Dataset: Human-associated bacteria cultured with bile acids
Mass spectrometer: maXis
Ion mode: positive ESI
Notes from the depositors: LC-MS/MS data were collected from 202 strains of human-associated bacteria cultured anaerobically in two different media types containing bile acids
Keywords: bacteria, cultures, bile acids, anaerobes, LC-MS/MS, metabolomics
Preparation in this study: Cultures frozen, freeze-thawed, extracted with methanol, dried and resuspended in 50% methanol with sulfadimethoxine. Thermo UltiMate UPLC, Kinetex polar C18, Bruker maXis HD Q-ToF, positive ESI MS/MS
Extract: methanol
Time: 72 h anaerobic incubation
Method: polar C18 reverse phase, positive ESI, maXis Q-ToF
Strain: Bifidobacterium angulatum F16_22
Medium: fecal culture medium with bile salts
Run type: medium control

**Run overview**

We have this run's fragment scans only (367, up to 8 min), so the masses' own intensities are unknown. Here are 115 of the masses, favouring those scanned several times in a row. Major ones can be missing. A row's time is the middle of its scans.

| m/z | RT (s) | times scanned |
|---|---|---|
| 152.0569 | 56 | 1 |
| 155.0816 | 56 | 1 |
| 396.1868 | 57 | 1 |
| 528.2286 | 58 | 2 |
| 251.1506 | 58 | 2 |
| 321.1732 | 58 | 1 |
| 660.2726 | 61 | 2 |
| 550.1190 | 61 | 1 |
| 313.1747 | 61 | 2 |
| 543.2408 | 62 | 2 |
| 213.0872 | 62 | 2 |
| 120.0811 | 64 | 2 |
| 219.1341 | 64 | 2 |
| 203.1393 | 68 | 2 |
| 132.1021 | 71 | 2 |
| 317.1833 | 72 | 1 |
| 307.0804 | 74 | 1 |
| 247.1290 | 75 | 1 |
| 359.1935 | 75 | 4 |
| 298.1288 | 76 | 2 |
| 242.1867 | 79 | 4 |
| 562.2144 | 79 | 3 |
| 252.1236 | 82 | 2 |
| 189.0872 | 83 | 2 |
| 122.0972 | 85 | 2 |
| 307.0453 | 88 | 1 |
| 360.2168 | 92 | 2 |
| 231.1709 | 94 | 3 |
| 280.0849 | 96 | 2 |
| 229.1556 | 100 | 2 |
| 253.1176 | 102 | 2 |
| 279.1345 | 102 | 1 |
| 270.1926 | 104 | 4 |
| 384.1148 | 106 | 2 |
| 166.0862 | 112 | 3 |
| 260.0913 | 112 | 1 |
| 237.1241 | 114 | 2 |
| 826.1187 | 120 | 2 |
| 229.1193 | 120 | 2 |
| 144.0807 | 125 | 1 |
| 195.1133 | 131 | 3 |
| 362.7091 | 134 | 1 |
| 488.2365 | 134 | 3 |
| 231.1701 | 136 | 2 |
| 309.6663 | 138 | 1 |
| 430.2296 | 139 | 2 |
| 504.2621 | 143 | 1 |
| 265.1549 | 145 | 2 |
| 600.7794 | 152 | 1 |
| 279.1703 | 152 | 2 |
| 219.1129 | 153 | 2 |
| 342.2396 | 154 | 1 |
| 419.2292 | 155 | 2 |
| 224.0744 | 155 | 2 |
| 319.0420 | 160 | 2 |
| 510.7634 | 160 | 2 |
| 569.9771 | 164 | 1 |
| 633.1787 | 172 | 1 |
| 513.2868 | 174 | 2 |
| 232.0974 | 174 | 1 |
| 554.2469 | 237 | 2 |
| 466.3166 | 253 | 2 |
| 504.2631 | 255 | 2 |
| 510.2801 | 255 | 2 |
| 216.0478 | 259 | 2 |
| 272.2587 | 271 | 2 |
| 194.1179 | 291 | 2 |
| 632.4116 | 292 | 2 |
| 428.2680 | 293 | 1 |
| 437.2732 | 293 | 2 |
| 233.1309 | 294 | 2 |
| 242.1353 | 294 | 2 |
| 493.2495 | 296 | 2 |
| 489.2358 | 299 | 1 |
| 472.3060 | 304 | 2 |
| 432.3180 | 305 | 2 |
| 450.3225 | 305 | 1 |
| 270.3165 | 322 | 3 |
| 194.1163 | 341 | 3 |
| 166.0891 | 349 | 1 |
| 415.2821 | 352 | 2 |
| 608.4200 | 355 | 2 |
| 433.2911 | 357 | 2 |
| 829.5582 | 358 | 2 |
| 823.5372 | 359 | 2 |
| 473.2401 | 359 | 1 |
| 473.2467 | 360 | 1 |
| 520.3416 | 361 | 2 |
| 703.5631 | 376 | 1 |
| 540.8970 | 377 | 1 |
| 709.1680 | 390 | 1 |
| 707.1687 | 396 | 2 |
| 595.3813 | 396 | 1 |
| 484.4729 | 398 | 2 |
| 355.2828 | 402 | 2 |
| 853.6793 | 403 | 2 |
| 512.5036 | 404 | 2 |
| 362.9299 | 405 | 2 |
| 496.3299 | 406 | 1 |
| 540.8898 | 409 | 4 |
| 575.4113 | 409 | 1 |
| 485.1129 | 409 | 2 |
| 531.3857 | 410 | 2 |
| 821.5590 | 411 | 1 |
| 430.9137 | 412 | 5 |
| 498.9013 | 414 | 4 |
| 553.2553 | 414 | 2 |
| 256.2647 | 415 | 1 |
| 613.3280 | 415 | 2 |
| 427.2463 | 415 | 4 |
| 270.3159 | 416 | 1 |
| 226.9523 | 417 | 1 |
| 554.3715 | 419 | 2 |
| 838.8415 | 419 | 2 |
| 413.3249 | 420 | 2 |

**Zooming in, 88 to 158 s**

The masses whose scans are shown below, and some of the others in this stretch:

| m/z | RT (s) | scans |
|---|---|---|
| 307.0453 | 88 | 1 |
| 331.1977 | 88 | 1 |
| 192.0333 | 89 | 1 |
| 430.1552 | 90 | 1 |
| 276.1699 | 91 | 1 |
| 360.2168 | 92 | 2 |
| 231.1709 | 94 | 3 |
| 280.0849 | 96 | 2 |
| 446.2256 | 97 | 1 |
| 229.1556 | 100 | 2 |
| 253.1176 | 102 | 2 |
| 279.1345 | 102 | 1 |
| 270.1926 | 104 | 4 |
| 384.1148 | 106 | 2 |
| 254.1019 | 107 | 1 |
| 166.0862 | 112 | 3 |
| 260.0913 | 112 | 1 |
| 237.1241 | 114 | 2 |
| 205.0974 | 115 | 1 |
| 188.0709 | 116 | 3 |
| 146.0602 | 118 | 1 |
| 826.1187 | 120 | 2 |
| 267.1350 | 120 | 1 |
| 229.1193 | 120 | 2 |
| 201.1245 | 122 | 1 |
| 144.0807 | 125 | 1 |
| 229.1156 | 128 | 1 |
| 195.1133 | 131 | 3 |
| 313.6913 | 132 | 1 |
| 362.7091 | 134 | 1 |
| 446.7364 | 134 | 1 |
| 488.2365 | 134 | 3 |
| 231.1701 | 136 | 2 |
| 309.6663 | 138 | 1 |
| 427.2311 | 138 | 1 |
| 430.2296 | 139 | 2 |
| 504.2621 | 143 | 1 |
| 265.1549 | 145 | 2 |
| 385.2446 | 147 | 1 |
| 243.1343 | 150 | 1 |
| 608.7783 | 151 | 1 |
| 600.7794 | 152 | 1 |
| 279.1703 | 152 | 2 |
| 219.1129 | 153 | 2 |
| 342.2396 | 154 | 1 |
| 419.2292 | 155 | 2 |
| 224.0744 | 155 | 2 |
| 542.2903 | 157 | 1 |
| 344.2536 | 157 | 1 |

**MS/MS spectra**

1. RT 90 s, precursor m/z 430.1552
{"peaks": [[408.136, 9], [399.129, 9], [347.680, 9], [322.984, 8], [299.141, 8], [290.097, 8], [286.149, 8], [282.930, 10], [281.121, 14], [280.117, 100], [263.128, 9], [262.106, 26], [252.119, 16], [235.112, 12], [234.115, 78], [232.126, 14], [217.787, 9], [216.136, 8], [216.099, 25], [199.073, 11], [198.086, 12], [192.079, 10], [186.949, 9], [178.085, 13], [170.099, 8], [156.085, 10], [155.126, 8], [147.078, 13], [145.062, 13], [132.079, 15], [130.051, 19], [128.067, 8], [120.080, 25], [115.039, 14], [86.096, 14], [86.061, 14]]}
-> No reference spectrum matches. Formula: undetermined. Small ions: 120.080 C8H10N+, 115.039 C5H7O3+, 86.096 C5H12N+.

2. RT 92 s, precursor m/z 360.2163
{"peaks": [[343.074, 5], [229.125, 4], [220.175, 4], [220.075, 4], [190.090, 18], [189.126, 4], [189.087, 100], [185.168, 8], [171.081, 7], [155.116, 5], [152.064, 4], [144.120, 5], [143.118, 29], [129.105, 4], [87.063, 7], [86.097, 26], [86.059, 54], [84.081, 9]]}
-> Best ion formula, uncertain: C21H30NO4+. This scan alone may not settle the call. Much of the strong signal is not assigned to this ion.

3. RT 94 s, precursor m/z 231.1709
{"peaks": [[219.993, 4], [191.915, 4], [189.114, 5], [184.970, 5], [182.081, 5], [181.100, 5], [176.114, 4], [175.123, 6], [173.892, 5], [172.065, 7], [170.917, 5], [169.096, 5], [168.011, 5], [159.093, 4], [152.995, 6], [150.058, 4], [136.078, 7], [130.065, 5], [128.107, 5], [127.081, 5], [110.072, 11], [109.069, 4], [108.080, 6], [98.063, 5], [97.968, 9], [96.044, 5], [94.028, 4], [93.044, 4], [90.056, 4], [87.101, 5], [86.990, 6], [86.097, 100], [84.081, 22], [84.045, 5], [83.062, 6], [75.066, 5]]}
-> Best ion formula, uncertain: C11H23N2O3+.
Assigned peaks: 128.107 C7H14NO+; 108.080 C7H10N+; 96.044 C5H6NO+; 94.028 C5H4NO+; 93.044 C5H5N2+; 90.056 C3H8NO2+; 86.097 C5H12N+; 84.081 C5H10N+; 84.045 C4H6NO+

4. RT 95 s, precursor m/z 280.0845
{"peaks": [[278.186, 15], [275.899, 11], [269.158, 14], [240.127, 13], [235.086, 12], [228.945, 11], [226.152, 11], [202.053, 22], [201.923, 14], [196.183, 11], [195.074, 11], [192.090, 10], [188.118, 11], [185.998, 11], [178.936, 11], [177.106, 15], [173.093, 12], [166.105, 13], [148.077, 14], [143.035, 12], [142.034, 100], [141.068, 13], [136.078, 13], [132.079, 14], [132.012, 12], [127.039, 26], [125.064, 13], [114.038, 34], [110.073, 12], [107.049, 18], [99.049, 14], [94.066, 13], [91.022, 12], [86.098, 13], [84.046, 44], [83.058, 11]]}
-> Ion formula C10H18NO6S+; adduct and structure open. This scan alone may not settle the call.

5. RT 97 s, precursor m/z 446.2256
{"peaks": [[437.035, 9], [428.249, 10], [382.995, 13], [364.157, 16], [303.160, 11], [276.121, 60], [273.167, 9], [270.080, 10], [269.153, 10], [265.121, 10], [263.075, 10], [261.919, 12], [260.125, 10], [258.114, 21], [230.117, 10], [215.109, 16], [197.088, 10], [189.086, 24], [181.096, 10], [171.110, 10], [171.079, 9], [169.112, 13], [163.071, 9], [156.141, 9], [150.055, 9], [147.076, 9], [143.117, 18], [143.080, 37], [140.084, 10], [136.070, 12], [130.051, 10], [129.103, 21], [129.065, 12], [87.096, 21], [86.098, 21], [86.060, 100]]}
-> Likely formula C18H31N5O8 ([M+H]+, ion C18H32N5O8+). This scan alone may not settle the call.
Assigned peaks: 364.157 C13H24N4O8+•; 265.121 C16H15N3O+•; 260.125 C10H18N3O5+; 258.114 C15H16NO3+; 230.117 C14H16NO2+; 197.088 C4H13N4O5+; 181.096 C9H13N2O2+; 163.071 C5H11N2O4+; 150.055 C8H8NO2+; 147.076 C5H11N2O3+; 130.051 C5H8NO3+; 129.103 C6H13N2O+; 129.065 C5H9N2O2+; 86.060 C4H8NO+

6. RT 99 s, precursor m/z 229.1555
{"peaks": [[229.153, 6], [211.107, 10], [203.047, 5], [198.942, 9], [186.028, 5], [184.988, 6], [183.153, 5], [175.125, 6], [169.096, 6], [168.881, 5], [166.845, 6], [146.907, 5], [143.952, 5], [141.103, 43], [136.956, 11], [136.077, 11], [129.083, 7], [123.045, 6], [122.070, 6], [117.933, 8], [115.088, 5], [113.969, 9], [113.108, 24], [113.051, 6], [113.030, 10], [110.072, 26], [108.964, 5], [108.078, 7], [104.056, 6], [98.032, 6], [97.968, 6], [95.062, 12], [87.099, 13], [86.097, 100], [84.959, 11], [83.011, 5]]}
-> Likely formula C11H20N2O3 ([M+H]+, ion C11H21N2O3+). This scan alone may not settle the call.
Assigned peaks: 229.153 precursor; 141.103 C7H13N2O+; 123.045 C7H7O2+; 86.097 C5H12N+

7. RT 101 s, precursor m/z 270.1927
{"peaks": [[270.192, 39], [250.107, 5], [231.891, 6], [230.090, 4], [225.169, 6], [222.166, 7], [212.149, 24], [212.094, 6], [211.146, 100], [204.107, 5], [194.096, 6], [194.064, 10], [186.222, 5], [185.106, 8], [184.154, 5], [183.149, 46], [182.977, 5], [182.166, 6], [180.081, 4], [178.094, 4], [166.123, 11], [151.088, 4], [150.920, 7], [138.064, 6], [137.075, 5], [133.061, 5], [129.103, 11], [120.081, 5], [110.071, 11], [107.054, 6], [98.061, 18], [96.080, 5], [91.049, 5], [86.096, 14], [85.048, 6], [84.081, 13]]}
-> Likely formula C12H23N5O2 ([M+H]+, ion C12H24N5O2+).

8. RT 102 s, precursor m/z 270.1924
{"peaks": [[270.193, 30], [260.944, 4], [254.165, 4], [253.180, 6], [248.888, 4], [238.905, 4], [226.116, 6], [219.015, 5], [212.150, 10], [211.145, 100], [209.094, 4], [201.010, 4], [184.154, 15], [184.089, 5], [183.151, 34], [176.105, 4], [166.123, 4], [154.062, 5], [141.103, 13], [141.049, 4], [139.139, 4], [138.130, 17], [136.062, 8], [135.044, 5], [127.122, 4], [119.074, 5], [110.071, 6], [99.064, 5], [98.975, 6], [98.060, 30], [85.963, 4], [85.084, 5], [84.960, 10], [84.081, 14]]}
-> Best ion formula, uncertain: C12H24N5O2+.
Possible structures for C12H23N5O2 [M+H]+ (probability): cyclo(L-Leu-Arg), CC(C)CC1NC(=O)C(CCCNC(=N)N)NC1=O 0.39; not listed 0.61
Assigned peaks: 270.193 precursor; 211.145 C11H19N2O2+; 166.123 C10H16NO+; 141.103 C7H13N2O+; 136.062 C5H6N5+; 135.044 C8H7O2+; 110.071 C5H8N3+; 98.060 C5H8NO+; 84.081 C5H10N+

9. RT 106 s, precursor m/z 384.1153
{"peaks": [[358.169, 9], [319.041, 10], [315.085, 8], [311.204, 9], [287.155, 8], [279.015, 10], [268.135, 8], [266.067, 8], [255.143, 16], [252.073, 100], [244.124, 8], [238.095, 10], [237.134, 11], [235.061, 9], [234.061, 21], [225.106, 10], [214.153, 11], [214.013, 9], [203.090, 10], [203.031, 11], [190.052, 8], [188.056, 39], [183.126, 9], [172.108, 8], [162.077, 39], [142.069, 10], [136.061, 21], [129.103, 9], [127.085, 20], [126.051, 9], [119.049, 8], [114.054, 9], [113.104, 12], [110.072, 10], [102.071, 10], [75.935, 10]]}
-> Tentatively S-N6-succinyladenosine, O=C(O)CC(Nc1ncnc2c1ncn2C1OC(CO)C(O)C1O)C(=O)O (C14H17N5O8, [M+H]+). Class: Purine nucleosides.
Possible structures for C14H17N5O8 [M+H]+ (probability): S-N6-succinyladenosine, O=C(O)CC(Nc1ncnc2c1ncn2C1OC(CO)C(O)C1O)C(=O)O 0.57; not listed 0.43
Assigned peaks: 252.073 C9H10N5O4+; 238.095 C11H14N2O4+•; 237.134 C11H17N4O2+; 172.108 C7H14N3O2+; 129.103 C6H13N2O+; 119.049 C8H7O+; 110.072 C5H8N3+

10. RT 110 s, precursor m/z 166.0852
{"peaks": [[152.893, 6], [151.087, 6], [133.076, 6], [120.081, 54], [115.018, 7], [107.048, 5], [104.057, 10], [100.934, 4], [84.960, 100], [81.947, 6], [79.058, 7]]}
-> Best ion formula, uncertain: C9H12NO2+. The call may need more than this one scan. Much of the strong signal is not assigned to this ion.

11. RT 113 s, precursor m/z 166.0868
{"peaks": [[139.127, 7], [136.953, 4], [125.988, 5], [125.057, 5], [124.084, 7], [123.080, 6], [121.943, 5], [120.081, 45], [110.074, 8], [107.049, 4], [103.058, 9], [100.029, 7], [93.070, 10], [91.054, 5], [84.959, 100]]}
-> Ion formula C9H12NO2+; adduct and structure open. May be an in-source fragment. Much of the strong signal is not assigned to this ion.

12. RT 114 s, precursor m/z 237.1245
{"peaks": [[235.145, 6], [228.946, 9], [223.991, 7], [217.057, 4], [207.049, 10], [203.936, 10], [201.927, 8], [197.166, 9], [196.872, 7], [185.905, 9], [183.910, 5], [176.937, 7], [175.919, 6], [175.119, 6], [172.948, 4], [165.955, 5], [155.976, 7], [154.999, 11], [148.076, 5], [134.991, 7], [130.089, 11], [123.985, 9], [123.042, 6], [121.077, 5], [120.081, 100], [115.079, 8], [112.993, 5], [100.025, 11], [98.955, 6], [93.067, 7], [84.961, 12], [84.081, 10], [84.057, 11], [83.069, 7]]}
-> Likely formula C12H16N2O3 ([M+H]+, ion C12H17N2O3+). This scan alone may not settle the call.
Possible structures for C12H16N2O3 [M+H]+ (probability): beta-Ala-Phe, NCCC(=O)NC(Cc1ccccc1)C(=O)O 0.20; Ala-phe, CC(N)C(=O)NC(Cc1ccccc1)C(=O)O 0.19; not listed 0.61
Assigned peaks: 148.076 C9H10NO+; 121.077 C7H9N2+; 120.081 C8H10N+; 84.081 C5H10N+

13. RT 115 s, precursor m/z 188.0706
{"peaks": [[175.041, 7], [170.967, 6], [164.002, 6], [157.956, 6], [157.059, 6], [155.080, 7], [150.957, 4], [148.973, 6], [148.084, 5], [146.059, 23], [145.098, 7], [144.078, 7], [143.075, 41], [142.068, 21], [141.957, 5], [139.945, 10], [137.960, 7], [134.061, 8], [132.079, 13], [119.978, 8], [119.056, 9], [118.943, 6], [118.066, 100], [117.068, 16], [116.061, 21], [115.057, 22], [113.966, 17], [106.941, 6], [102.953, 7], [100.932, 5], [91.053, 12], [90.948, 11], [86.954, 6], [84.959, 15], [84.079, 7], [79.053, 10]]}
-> Ion formula C11H10NO2+; adduct and structure open.

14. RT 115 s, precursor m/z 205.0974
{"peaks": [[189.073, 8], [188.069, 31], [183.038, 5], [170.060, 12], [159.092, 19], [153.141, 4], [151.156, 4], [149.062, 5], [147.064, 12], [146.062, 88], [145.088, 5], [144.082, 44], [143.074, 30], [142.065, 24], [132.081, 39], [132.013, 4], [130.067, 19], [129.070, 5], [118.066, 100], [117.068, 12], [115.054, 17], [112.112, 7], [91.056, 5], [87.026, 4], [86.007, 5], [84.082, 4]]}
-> Tentatively Tryptophan, NC(Cc1c[nH]c2ccccc12)C(=O)O (C11H12N2O2, [M+H]+). Class: Indoles and derivatives.
Possible structures for C11H12N2O2 [M+H]+ (probability): Tryptophan, NC(Cc1c[nH]c2ccccc12)C(=O)O 0.70; not listed 0.30
Assigned peaks: 170.060 C11H8NO+; 159.092 C10H11N2+; 144.082 C10H10N+; 143.074 C10H9N+•; 142.065 C10H8N+; 132.081 C9H10N+; 129.070 C10H9+; 118.066 C8H8N+; 115.054 C9H7+; 84.082 C5H10N+

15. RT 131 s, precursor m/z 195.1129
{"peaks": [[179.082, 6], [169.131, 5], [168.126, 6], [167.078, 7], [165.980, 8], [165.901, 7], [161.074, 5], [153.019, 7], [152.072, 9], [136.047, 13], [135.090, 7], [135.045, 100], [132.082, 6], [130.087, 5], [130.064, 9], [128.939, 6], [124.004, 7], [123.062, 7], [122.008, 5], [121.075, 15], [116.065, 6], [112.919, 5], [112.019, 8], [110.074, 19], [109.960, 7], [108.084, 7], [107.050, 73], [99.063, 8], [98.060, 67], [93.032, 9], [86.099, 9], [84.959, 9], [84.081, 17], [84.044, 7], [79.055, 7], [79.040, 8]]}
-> Best ion formula, uncertain: C10H15N2O2+.
Assigned peaks: 179.082 C9H11N2O2+; 107.050 C7H7O+; 98.060 C5H8NO+; 93.032 C6H5O+; 84.081 C5H10N+; 84.044 C4H6NO+; 79.055 C6H7+

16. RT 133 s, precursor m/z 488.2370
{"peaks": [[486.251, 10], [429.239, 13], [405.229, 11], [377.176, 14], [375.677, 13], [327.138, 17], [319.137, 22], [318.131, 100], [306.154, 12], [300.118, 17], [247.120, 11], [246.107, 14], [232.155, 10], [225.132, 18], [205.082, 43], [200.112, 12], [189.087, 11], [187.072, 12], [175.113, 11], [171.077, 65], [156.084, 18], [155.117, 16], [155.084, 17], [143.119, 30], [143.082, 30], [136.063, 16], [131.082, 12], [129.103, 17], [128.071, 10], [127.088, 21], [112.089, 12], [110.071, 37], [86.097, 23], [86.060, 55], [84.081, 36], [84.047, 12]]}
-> Likely formula C20H33N5O9 ([M+H]+, ion C20H34N5O9+).
Possible structures for C20H33N5O9 [M+H]+ (probability): CC(C)CC(NC(=O)CN)C(=O)N1CC(O)CC1C(=O)NCC(=O)NC(CCC(=O)O)C(=O)O 0.25; CCC(C)C(NC(=O)CN)C(=O)N1CC(O)CC1C(=O)NCC(=O)NC(CCC(=O)O)C(=O)O (in silico) 0.03; not listed 0.72
Assigned peaks: 306.154 C13H24NO7+; 300.118 C12H18N3O6+; 247.120 C12H15N4O2+; 246.107 C9H16N3O5+; 205.082 C7H13N2O5+; 189.087 C7H13N2O4+; 187.072 C7H11N2O4+; 175.113 C12H15O+; 143.119 C7H15N2O+; 143.082 C6H11N2O2+; 136.063 C7H8N2O+•; 131.082 C5H11N2O2+; 129.103 C6H13N2O+; 128.071 C6H10NO2+; 110.071 C5H8N3+; 86.097 C5H12N+; 86.060 C4H8NO+; 84.081 C5H10N+

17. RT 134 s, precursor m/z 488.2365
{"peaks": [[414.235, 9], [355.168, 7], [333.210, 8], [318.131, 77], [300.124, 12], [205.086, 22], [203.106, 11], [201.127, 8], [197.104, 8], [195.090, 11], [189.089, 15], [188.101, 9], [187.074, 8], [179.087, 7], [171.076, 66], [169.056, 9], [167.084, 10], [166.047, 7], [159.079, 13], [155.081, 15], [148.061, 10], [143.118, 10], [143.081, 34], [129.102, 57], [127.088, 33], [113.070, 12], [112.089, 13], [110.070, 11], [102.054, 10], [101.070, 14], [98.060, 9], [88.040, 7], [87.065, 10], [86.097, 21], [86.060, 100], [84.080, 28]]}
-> Likely formula C20H33N5O9 ([M+H]+, ion C20H34N5O9+).
Possible structures for C20H33N5O9 [M+H]+ (probability): CC(C)CC(NC(=O)CN)C(=O)N1CC(O)CC1C(=O)NCC(=O)NC(CCC(=O)O)C(=O)O 0.25; CCC(C)C(NC(=O)CN)C(=O)N1CC(O)CC1C(=O)NCC(=O)NC(CCC(=O)O)C(=O)O (in silico) 0.03; not listed 0.72
Assigned peaks: 414.235 C18H32N5O6+; 318.131 C12H20N3O7+; 300.124 C17H18NO4+; 205.086 C12H13O3+; 203.106 C13H15O2+; 201.127 C14H17O+; 197.104 C8H13N4O2+; 195.090 C10H13NO3+•; 189.089 C10H11N3O+•; 171.076 C7H11N2O3+; 159.079 C9H9N3+•; 155.081 C7H11N2O2+; 148.061 C6H6N5+; 143.118 C7H15N2O+; 143.081 C6H11N2O2+; 129.102 C6H13N2O+; 113.070 C5H9N2O+; 110.070 C5H8N3+; 102.054 C4H8NO2+; 101.070 C4H9N2O+; 98.060 C5H8NO+; 88.040 C3H6NO2+; 86.097 C5H12N+; 86.060 C4H8NO+; 84.080 C5H10N+

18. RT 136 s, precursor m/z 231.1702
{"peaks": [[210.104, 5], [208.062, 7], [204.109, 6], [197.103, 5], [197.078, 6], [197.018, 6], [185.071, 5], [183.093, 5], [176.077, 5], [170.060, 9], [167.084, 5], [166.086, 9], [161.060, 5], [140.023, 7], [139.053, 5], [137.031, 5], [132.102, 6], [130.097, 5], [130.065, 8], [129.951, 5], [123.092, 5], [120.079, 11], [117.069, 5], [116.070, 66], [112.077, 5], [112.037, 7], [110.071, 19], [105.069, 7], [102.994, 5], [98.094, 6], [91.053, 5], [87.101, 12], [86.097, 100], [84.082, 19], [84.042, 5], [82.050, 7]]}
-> Likely formula C11H22N2O3 ([M+H]+, ion C11H23N2O3+). Class: Carboxylic acids and derivatives.
Assigned peaks: 132.102 C6H14NO2+; 123.092 C7H11N2+; 116.070 C5H10NO2+; 105.069 C8H9+; 86.097 C5H12N+

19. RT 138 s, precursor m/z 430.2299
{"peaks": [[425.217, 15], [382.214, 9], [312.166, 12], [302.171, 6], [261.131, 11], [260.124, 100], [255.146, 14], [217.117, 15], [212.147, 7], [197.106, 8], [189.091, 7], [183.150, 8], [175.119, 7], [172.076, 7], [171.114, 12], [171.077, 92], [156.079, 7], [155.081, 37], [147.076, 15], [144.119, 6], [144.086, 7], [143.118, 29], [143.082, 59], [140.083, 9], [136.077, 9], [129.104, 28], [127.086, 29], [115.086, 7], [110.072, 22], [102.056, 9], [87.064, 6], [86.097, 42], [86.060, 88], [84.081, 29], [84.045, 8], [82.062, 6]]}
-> Best ion formula, uncertain: C18H32N5O7+.
Assigned peaks: 312.166 C13H22N5O4+; 302.171 C13H24N3O5+; 260.124 C10H18N3O5+; 255.146 C11H19N4O3+; 189.091 C12H13O2+; 175.119 C6H15N4O2+; 172.076 C11H10NO+; 171.114 C8H15N2O2+; 171.077 C7H11N2O3+; 155.081 C7H11N2O2+; 147.076 C5H11N2O3+; 143.118 C7H15N2O+; 143.082 C6H11N2O2+; 127.086 C6H11N2O+; 110.072 C5H8N3+; 86.097 C5H12N+; 86.060 C4H8NO+; 84.081 C5H10N+; 84.045 C4H6NO+

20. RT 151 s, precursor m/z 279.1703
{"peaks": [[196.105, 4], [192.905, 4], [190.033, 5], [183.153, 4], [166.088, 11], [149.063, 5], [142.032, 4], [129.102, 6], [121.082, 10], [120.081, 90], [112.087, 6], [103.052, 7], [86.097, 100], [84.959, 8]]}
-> Likely formula C15H22N2O3 ([M+H]+, ion C15H23N2O3+). Class: Carboxylic acids and derivatives. This scan alone may not settle the call.
Possible structures for C15H22N2O3 [M+H]+ (probability): H-Leu-Phe-OH, CC(C)CC(N)C(=O)NC(Cc1ccccc1)C(=O)O 0.08; H-Ile-Phe, CCC(C)C(N)C(=O)NC(Cc1ccccc1)C(=O)O 0.07; not listed 0.85
Assigned peaks: 129.102 C6H13N2O+; 120.081 C8H10N+; 86.097 C5H12N+

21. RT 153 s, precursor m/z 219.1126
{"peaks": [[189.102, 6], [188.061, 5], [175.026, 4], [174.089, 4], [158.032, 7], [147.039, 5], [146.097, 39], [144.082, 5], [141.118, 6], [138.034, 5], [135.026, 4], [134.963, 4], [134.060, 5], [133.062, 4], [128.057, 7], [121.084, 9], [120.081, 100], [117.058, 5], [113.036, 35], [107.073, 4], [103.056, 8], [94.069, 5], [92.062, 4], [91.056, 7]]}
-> Likely formula C12H14N2O2 ([M+H]+, ion C12H15N2O2+). Class: Carboxylic acids and derivatives. This scan alone may not settle the call.
Possible structures for C12H14N2O2 [M+H]+ (probability): Cyclo(L-Phe-Ala), CC1NC(=O)C(Cc2ccccc2)NC1=O 0.23; not listed 0.77
Assigned peaks: 189.102 C11H13N2O+; 146.097 C10H12N+; 144.082 C10H10N+; 134.060 C8H8NO+; 120.081 C8H10N+

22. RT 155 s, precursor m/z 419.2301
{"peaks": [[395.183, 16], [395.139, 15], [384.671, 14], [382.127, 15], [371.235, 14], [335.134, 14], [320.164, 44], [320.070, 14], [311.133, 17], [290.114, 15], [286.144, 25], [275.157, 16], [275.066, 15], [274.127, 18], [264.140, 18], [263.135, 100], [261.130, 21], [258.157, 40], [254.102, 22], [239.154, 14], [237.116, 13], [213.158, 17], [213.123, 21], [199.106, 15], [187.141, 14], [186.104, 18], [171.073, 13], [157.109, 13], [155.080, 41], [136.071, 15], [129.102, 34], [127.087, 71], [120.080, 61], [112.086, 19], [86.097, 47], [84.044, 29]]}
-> Likely formula C21H30N4O5 ([M+H]+, ion C21H31N4O5+). This scan alone may not settle the call.
Assigned peaks: 335.134 C15H19N4O5+; 320.164 C19H20N4O+•; 290.114 C14H16N3O4+; 286.144 C17H20NO3+; 275.066 C13H11N2O5+; 274.127 C10H18N4O5+•; 263.135 C9H19N4O5+; 254.102 C12H16NO5+; 239.154 C16H19N2+; 237.116 C16H15NO+•; 213.123 C10H17N2O3+; 186.104 C13H14O+•; 157.109 C6H13N4O+; 129.102 C6H13N2O+; 127.087 C6H11N2O+; 120.080 C8H10N+; 112.086 C5H10N3+; 86.097 C5H12N+; 84.044 C4H6NO+

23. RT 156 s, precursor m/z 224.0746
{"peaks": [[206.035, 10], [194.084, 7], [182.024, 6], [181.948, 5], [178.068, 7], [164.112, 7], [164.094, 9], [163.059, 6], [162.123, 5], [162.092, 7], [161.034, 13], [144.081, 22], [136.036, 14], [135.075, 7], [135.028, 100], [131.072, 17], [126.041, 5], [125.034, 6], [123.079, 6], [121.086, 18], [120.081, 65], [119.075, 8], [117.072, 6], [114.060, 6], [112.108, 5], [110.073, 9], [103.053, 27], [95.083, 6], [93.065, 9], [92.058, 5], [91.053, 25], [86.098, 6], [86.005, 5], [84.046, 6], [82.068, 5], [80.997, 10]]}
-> Ion formula C11H14NO2S+; adduct and structure open. This scan alone may not settle the call.

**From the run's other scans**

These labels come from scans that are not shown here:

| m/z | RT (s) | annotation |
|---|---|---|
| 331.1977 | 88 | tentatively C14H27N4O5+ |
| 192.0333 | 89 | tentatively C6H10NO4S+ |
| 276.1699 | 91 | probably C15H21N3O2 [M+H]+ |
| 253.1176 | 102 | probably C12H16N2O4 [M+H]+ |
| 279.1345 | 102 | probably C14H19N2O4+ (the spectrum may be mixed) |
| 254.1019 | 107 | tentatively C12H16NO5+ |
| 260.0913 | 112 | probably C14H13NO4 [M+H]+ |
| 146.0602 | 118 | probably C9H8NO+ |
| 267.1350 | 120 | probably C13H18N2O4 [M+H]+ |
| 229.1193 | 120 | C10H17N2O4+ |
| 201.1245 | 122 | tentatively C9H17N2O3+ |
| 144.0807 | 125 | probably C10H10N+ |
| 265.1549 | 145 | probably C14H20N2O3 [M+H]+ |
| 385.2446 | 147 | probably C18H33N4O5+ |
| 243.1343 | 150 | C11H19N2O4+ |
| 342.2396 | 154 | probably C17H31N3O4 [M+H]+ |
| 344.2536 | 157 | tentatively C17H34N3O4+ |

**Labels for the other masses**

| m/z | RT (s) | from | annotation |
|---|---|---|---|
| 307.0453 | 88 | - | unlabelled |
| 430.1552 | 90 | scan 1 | unlabelled |
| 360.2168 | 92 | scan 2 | tentatively C21H30NO4+ (the spectrum may be mixed) |
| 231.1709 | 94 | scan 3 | tentatively C11H23N2O3+ |
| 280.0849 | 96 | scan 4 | probably C10H18NO6S+ |
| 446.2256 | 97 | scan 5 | probably C18H31N5O8 [M+H]+ |
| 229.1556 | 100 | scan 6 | probably C11H20N2O3 [M+H]+ |
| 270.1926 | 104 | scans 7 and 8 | probably C12H23N5O2 [M+H]+ |
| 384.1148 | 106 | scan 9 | tentatively S-N6-succinyladenosine, C14H17N5O8 [M+H]+ |
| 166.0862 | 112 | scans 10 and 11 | tentatively C9H12NO2+ (the spectrum may be mixed) |
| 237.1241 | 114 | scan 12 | probably C12H16N2O3 [M+H]+ |
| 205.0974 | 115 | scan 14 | tentatively Tryptophan, C11H12N2O2 [M+H]+ |
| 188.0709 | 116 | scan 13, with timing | probably [M+H-NH3]+ of the molecule that gives 205.0974 (tentatively Tryptophan) |
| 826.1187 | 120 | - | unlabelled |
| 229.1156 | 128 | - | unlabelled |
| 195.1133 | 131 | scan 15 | tentatively C10H15N2O2+ |
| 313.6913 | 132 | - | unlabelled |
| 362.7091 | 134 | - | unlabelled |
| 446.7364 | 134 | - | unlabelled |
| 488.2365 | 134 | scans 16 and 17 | probably C20H33N5O9 [M+H]+ |
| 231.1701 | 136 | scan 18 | probably C11H22N2O3 [M+H]+ |
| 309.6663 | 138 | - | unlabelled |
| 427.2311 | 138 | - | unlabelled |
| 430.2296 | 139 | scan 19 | tentatively C18H32N5O7+ |
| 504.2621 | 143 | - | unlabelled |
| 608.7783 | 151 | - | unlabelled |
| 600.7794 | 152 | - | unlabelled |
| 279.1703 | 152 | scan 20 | probably C15H22N2O3 [M+H]+ |
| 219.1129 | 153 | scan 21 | probably C12H14N2O2 [M+H]+ |
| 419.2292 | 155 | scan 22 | probably C21H30N4O5 [M+H]+ |
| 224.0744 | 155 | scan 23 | probably C11H14NO2S+ |
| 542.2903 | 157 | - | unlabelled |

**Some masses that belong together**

- At 115 s, 2 masses probably come from one molecule, tentatively Tryptophan (C11H12N2O2): 205.0974 [M+H]+ and 188.0709 [M+H-NH3]+.